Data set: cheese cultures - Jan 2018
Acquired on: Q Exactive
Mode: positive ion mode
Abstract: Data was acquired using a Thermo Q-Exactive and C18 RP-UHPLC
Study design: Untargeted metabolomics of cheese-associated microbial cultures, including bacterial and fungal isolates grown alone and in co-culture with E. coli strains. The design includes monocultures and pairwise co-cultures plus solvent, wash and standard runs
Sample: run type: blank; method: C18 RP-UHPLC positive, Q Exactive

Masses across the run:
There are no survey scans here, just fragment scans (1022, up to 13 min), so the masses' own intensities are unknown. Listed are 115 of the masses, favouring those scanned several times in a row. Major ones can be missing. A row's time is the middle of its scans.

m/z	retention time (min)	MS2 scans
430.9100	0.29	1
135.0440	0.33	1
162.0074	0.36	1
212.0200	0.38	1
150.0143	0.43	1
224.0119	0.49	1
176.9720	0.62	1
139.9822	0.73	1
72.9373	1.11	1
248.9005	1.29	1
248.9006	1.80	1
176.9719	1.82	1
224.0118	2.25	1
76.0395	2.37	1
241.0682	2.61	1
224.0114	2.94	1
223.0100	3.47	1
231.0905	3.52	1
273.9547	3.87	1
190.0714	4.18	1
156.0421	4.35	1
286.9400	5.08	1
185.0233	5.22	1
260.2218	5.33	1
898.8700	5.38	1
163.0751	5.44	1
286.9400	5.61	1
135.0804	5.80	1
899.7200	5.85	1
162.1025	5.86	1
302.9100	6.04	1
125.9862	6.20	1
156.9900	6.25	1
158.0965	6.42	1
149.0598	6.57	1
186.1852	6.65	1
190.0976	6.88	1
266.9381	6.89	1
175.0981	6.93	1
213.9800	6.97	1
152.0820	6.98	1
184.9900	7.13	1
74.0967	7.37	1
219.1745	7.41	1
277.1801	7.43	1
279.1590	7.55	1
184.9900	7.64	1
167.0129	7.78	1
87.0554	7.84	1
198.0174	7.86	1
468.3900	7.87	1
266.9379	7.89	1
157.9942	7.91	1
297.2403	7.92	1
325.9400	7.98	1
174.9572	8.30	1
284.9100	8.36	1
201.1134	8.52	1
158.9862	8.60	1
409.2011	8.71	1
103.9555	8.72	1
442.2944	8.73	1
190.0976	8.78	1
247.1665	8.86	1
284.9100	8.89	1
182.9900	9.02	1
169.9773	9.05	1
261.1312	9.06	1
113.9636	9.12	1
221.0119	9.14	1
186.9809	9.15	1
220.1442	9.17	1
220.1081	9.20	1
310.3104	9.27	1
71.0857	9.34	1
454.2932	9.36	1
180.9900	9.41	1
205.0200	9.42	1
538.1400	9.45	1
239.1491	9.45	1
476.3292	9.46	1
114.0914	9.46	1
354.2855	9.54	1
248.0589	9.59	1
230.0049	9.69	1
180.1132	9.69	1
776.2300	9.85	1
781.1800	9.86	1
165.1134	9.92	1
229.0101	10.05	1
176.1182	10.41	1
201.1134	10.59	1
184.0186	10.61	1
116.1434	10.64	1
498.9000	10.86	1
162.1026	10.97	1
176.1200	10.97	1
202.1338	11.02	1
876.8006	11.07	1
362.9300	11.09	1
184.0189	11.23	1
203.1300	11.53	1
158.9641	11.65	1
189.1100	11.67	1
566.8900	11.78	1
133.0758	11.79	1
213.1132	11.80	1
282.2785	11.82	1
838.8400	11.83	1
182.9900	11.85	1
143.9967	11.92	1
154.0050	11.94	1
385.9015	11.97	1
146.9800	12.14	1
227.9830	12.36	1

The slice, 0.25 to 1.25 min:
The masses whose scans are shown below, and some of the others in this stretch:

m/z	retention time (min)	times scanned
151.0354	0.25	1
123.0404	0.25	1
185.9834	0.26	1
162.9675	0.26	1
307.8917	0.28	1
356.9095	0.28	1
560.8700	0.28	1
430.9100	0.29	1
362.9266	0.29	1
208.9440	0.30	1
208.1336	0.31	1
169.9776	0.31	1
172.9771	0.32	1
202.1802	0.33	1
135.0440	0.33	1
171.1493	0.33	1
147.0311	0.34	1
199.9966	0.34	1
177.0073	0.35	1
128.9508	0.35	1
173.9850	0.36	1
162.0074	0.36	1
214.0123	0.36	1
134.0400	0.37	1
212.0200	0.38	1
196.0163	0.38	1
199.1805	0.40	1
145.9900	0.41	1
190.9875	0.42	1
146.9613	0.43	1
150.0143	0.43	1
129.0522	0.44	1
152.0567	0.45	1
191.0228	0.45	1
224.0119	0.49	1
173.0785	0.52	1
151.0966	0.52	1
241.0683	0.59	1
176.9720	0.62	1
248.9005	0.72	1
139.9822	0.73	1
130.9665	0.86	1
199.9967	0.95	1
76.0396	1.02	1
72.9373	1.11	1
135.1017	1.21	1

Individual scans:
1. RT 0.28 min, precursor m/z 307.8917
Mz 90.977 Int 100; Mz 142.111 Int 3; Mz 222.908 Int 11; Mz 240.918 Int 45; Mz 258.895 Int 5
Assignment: Reads as inorganic or metal-containing ion.

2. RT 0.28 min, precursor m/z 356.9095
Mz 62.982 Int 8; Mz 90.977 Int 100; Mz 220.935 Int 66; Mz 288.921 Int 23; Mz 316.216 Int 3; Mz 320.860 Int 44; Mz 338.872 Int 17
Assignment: Reads as inorganic or metal-containing ion.

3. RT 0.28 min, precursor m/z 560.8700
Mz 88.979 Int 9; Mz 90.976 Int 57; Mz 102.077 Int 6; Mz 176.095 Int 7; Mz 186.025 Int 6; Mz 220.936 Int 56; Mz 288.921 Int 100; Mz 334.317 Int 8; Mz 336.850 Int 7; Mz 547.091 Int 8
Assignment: Reads as inorganic or metal-containing ion.

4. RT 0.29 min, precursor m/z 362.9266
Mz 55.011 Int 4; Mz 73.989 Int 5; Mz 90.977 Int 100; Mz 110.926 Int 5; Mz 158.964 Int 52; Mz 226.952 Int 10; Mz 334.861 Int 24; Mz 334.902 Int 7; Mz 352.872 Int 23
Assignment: Reads as salt cluster ion.

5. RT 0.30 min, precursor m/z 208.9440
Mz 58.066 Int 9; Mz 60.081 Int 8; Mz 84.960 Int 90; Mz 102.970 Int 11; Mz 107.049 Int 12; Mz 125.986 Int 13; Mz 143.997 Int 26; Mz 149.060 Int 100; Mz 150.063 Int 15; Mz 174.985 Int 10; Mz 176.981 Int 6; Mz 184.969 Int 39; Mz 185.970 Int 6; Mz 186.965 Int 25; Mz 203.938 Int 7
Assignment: Reads as inorganic or metal-containing ion. This scan alone may not settle the call.

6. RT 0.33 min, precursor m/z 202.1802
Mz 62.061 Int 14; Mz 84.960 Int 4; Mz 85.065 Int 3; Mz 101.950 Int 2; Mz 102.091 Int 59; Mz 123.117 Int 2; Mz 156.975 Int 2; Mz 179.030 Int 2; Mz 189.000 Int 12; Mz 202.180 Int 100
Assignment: [M+H]+ of C11H23NO2, probably 4-Hydroxy-1-(2-hydroxyethyl)-2,2,6,6-tetramethylpiperidine, CC1(C)CC(O)CC(C)(C)N1CCO. Likely class: Piperidines.
Peaks:
62.061 C2H8NO+
85.065 C5H9O+
102.091 C5H12NO+
202.180 C11H24NO2+ (precursor)
Ranked candidates for C11H23NO2 [M+H]+:
0.76 4-Hydroxy-1-(2-hydroxyethyl)-2,2,6,6-tetramethylpiperidine, CC1(C)CC(O)CC(C)(C)N1CCO
0.04 1-(2-hydroxyethyl)-2,2,5,6-tetramethylpiperidin-4-ol, CC1C(O)CC(C)(C)N(CCO)C1C
0.04 1-(2-hydroxyethyl)-2,2,5,5-tetramethylpiperidin-4-ol, CC1(C)CN(CCO)C(C)(C)CC1O
0.16 other

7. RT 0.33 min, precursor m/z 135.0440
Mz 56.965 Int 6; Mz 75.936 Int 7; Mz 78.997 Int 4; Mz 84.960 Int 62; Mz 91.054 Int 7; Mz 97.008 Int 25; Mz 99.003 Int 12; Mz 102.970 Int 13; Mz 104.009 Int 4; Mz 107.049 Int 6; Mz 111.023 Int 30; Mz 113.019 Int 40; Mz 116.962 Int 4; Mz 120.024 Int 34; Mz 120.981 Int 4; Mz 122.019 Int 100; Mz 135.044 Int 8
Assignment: Best ion formula, uncertain: C8H7O2+. This scan alone may not settle the call. Some main peaks are unassigned, so the spectrum may be mixed.

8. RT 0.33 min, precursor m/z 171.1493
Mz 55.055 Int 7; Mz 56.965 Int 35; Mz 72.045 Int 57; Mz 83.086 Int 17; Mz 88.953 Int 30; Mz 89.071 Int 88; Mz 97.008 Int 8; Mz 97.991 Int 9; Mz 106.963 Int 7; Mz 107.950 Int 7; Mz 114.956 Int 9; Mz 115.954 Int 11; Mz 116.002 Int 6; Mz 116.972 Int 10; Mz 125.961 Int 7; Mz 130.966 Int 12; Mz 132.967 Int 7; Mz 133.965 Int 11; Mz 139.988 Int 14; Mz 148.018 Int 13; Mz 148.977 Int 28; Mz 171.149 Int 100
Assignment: C9H19N2O+; most likely C9H18N2O as [M+H]+. No structure assigned.

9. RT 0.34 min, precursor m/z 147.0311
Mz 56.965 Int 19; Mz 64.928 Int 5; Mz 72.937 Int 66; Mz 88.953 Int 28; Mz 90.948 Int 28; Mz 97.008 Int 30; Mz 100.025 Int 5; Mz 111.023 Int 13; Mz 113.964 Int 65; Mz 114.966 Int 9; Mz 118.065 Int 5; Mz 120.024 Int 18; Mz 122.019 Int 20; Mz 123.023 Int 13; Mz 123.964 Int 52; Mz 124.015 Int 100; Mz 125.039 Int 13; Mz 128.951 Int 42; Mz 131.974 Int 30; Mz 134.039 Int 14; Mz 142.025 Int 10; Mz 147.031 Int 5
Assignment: Reads as inorganic or metal-containing ion.

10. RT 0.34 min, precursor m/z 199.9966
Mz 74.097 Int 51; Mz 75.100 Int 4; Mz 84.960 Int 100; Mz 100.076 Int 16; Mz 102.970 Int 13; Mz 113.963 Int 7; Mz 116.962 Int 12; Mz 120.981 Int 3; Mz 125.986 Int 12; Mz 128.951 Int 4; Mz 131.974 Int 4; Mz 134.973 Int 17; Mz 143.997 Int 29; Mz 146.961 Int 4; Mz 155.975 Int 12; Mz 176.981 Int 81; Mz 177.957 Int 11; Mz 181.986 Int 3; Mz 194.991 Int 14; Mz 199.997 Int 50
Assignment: Reads as inorganic or metal-containing ion.

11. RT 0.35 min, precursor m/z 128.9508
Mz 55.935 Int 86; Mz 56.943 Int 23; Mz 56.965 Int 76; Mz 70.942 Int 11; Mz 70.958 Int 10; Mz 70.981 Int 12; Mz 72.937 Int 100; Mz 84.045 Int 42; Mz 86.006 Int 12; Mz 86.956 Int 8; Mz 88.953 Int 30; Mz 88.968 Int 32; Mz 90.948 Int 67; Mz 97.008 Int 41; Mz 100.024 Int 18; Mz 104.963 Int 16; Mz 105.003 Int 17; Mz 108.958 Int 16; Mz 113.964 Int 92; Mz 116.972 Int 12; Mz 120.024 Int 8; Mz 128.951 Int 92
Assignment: Reads as inorganic or metal-containing ion.

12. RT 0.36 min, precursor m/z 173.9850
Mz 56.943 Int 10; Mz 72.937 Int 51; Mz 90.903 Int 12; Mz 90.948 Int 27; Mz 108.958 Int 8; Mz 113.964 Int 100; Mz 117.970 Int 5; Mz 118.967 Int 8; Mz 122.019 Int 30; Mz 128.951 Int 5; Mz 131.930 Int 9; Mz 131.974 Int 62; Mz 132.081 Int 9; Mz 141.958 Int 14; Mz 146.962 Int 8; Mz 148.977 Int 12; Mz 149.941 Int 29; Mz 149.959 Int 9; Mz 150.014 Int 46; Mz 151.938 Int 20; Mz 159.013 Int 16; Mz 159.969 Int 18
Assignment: Reads as inorganic or metal-containing ion.

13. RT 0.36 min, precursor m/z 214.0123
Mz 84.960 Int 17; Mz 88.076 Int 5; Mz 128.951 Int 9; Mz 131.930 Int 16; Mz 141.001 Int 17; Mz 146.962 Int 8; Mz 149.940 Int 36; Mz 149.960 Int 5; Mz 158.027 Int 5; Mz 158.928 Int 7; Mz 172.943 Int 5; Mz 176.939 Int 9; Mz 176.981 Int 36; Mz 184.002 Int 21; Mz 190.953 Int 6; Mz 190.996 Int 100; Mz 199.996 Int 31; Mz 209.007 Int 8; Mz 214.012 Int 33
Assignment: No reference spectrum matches. No formula scored well. Neutral losses: CH2O to 184.002.

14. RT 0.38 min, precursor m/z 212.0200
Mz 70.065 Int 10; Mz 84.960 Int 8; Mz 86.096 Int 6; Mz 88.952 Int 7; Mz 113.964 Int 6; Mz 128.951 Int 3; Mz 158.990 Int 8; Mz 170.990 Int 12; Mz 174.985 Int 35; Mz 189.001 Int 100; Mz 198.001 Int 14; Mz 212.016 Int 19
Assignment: Best ion formula, uncertain: C9H10NOS2+. This spectrum alone may not be enough to confirm it. Some main peaks are unassigned, so the spectrum may be mixed.

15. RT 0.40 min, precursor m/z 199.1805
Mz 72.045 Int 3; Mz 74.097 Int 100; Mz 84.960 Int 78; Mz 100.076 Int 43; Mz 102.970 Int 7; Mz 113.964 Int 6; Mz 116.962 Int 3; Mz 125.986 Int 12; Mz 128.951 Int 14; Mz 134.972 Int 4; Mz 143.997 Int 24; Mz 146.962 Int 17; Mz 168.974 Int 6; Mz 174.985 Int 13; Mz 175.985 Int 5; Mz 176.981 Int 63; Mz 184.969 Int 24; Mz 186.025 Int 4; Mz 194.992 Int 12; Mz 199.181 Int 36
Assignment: Ion formula C11H23N2O+; adduct and structure open. This scan alone may not settle the call. Some main peaks are unassigned, so the spectrum may be mixed.

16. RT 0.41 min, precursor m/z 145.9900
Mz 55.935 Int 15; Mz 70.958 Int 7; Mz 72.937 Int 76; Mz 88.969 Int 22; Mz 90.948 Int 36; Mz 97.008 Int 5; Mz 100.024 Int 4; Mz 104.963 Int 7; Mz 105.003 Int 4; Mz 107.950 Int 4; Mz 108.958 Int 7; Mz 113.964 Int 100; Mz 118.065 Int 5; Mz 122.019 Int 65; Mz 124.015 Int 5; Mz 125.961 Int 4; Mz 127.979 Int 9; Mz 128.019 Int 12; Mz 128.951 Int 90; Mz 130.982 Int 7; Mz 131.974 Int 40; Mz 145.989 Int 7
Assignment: Reads as inorganic or metal-containing ion.

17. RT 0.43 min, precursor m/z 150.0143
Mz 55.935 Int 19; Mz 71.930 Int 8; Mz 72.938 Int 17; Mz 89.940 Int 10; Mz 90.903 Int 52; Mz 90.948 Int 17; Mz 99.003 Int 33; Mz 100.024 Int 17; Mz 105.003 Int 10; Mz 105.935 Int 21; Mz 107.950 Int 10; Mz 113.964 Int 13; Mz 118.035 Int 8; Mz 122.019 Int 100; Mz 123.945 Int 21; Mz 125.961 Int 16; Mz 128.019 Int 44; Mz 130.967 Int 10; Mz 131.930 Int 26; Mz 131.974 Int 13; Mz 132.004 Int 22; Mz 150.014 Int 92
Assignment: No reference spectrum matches. No formula scored well. Neutral losses: H2O to 132.004, CO to 122.019.

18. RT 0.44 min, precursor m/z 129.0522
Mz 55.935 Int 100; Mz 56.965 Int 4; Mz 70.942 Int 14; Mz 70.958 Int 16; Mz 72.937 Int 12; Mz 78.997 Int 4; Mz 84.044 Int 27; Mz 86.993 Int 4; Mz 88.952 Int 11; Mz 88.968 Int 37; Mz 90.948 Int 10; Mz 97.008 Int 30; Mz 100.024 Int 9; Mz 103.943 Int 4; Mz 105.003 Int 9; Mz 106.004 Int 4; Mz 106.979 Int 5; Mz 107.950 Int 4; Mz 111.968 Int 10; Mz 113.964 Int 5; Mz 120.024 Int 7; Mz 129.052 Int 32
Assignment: Best ion formula, uncertain: C4H10NaO3+. This spectrum alone may not be enough to confirm it. Some main peaks are unassigned, so the spectrum may be mixed.

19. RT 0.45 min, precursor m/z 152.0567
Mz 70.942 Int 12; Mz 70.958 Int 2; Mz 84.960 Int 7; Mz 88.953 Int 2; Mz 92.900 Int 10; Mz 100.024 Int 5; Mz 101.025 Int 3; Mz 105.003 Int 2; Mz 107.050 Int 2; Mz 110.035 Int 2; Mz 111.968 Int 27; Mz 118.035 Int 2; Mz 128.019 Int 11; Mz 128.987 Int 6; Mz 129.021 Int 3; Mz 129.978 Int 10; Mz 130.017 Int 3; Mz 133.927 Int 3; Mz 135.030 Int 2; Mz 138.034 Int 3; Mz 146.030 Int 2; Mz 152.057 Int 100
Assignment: Best ion formula, uncertain: C5H6N5O+. This scan alone may not settle the call.

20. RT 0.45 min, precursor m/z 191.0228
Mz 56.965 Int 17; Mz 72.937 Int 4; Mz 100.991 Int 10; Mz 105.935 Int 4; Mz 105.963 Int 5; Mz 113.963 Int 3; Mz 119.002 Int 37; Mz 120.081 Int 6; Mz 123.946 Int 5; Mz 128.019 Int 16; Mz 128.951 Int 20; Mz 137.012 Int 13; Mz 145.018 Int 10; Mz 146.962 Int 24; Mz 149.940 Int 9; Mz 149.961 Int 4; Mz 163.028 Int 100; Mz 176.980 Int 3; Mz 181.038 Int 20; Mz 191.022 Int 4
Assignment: Reads as metal adduct ion.

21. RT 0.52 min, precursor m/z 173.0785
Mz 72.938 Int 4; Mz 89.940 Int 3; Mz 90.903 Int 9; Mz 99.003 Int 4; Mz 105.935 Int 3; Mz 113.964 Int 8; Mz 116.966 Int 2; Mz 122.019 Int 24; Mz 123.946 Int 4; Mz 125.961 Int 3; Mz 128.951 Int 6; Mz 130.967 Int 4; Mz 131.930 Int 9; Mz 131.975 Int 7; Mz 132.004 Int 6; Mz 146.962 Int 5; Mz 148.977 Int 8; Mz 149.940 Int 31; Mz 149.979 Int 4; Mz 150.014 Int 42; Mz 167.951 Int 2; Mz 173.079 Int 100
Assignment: Ion formula C6H14NaO4+; adduct and structure open. Another ion of the same compound would help confirm this.

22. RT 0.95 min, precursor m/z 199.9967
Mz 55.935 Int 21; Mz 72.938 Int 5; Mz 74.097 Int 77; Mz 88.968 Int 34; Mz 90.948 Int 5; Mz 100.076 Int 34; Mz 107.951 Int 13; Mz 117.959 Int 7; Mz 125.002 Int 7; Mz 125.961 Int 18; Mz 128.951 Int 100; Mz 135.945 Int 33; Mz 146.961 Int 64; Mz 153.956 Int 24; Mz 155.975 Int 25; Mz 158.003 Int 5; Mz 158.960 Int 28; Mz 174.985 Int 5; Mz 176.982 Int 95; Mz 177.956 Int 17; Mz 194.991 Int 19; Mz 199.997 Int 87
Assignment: Reads as inorganic or metal-containing ion.

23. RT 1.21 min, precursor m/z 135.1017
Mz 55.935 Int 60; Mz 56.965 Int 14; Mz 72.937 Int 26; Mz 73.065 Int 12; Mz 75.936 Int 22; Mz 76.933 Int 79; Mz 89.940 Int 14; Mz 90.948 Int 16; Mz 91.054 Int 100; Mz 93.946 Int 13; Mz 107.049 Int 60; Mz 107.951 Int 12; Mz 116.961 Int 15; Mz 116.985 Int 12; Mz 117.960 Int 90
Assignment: Best ion formula, uncertain: C6H15O3+. This spectrum alone may not be enough to confirm it. Some main peaks are unassigned, so the spectrum may be mixed.

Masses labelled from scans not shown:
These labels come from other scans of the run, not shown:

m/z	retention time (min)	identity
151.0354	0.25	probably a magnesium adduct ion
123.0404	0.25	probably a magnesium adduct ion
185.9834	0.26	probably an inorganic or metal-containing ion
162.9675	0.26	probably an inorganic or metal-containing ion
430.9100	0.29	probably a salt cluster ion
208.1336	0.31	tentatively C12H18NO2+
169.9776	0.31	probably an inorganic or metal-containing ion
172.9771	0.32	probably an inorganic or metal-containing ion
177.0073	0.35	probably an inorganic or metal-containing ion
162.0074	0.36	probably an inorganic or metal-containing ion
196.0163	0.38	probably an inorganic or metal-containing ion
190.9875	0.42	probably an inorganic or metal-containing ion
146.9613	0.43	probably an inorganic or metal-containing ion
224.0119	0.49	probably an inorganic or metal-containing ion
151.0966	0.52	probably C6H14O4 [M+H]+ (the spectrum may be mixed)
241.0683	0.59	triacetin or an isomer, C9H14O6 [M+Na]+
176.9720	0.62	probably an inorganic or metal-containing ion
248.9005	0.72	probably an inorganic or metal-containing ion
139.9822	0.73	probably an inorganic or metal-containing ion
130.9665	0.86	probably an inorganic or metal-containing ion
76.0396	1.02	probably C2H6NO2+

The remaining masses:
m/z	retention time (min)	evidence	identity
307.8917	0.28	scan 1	probably an inorganic or metal-containing ion
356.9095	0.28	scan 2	probably an inorganic or metal-containing ion
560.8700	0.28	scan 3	probably an inorganic or metal-containing ion
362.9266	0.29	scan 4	probably a salt cluster ion
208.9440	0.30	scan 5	probably an inorganic or metal-containing ion
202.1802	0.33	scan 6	likely 4-Hydroxy-1-(2-hydroxyethyl)-2,2,6,6-tetramethylpiperidine, C11H23NO2 [M+H]+, usually a lab contaminant
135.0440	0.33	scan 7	tentatively C8H7O2+ (the spectrum may be mixed)
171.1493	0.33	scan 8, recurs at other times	probably C9H18N2O [M+H]+ (perhaps background, or a peak's tail)
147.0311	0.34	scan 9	probably an inorganic or metal-containing ion
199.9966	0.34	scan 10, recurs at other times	probably an inorganic or metal-containing ion (perhaps background, or a peak's tail)
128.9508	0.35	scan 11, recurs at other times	probably an inorganic or metal-containing ion (perhaps background, or a peak's tail)
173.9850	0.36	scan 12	probably an inorganic or metal-containing ion
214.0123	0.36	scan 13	not assigned
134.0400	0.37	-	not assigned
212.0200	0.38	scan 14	tentatively C9H10NOS2+ (the spectrum may be mixed)
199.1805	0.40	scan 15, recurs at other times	probably C11H23N2O+ (the spectrum may be mixed) (perhaps background, or a peak's tail)
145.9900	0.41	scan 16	probably an inorganic or metal-containing ion
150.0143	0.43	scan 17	not assigned
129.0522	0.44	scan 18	tentatively C4H10NaO3+ (the spectrum may be mixed)
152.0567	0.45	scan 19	tentatively C5H6N5O+
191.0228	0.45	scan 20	probably a metal adduct ion
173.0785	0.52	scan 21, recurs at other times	probably C6H14NaO4+ (perhaps background, or a peak's tail)
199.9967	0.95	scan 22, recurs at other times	probably an inorganic or metal-containing ion (perhaps background, or a peak's tail)
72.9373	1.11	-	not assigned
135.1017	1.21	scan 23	tentatively C6H15O3+ (the spectrum may be mixed)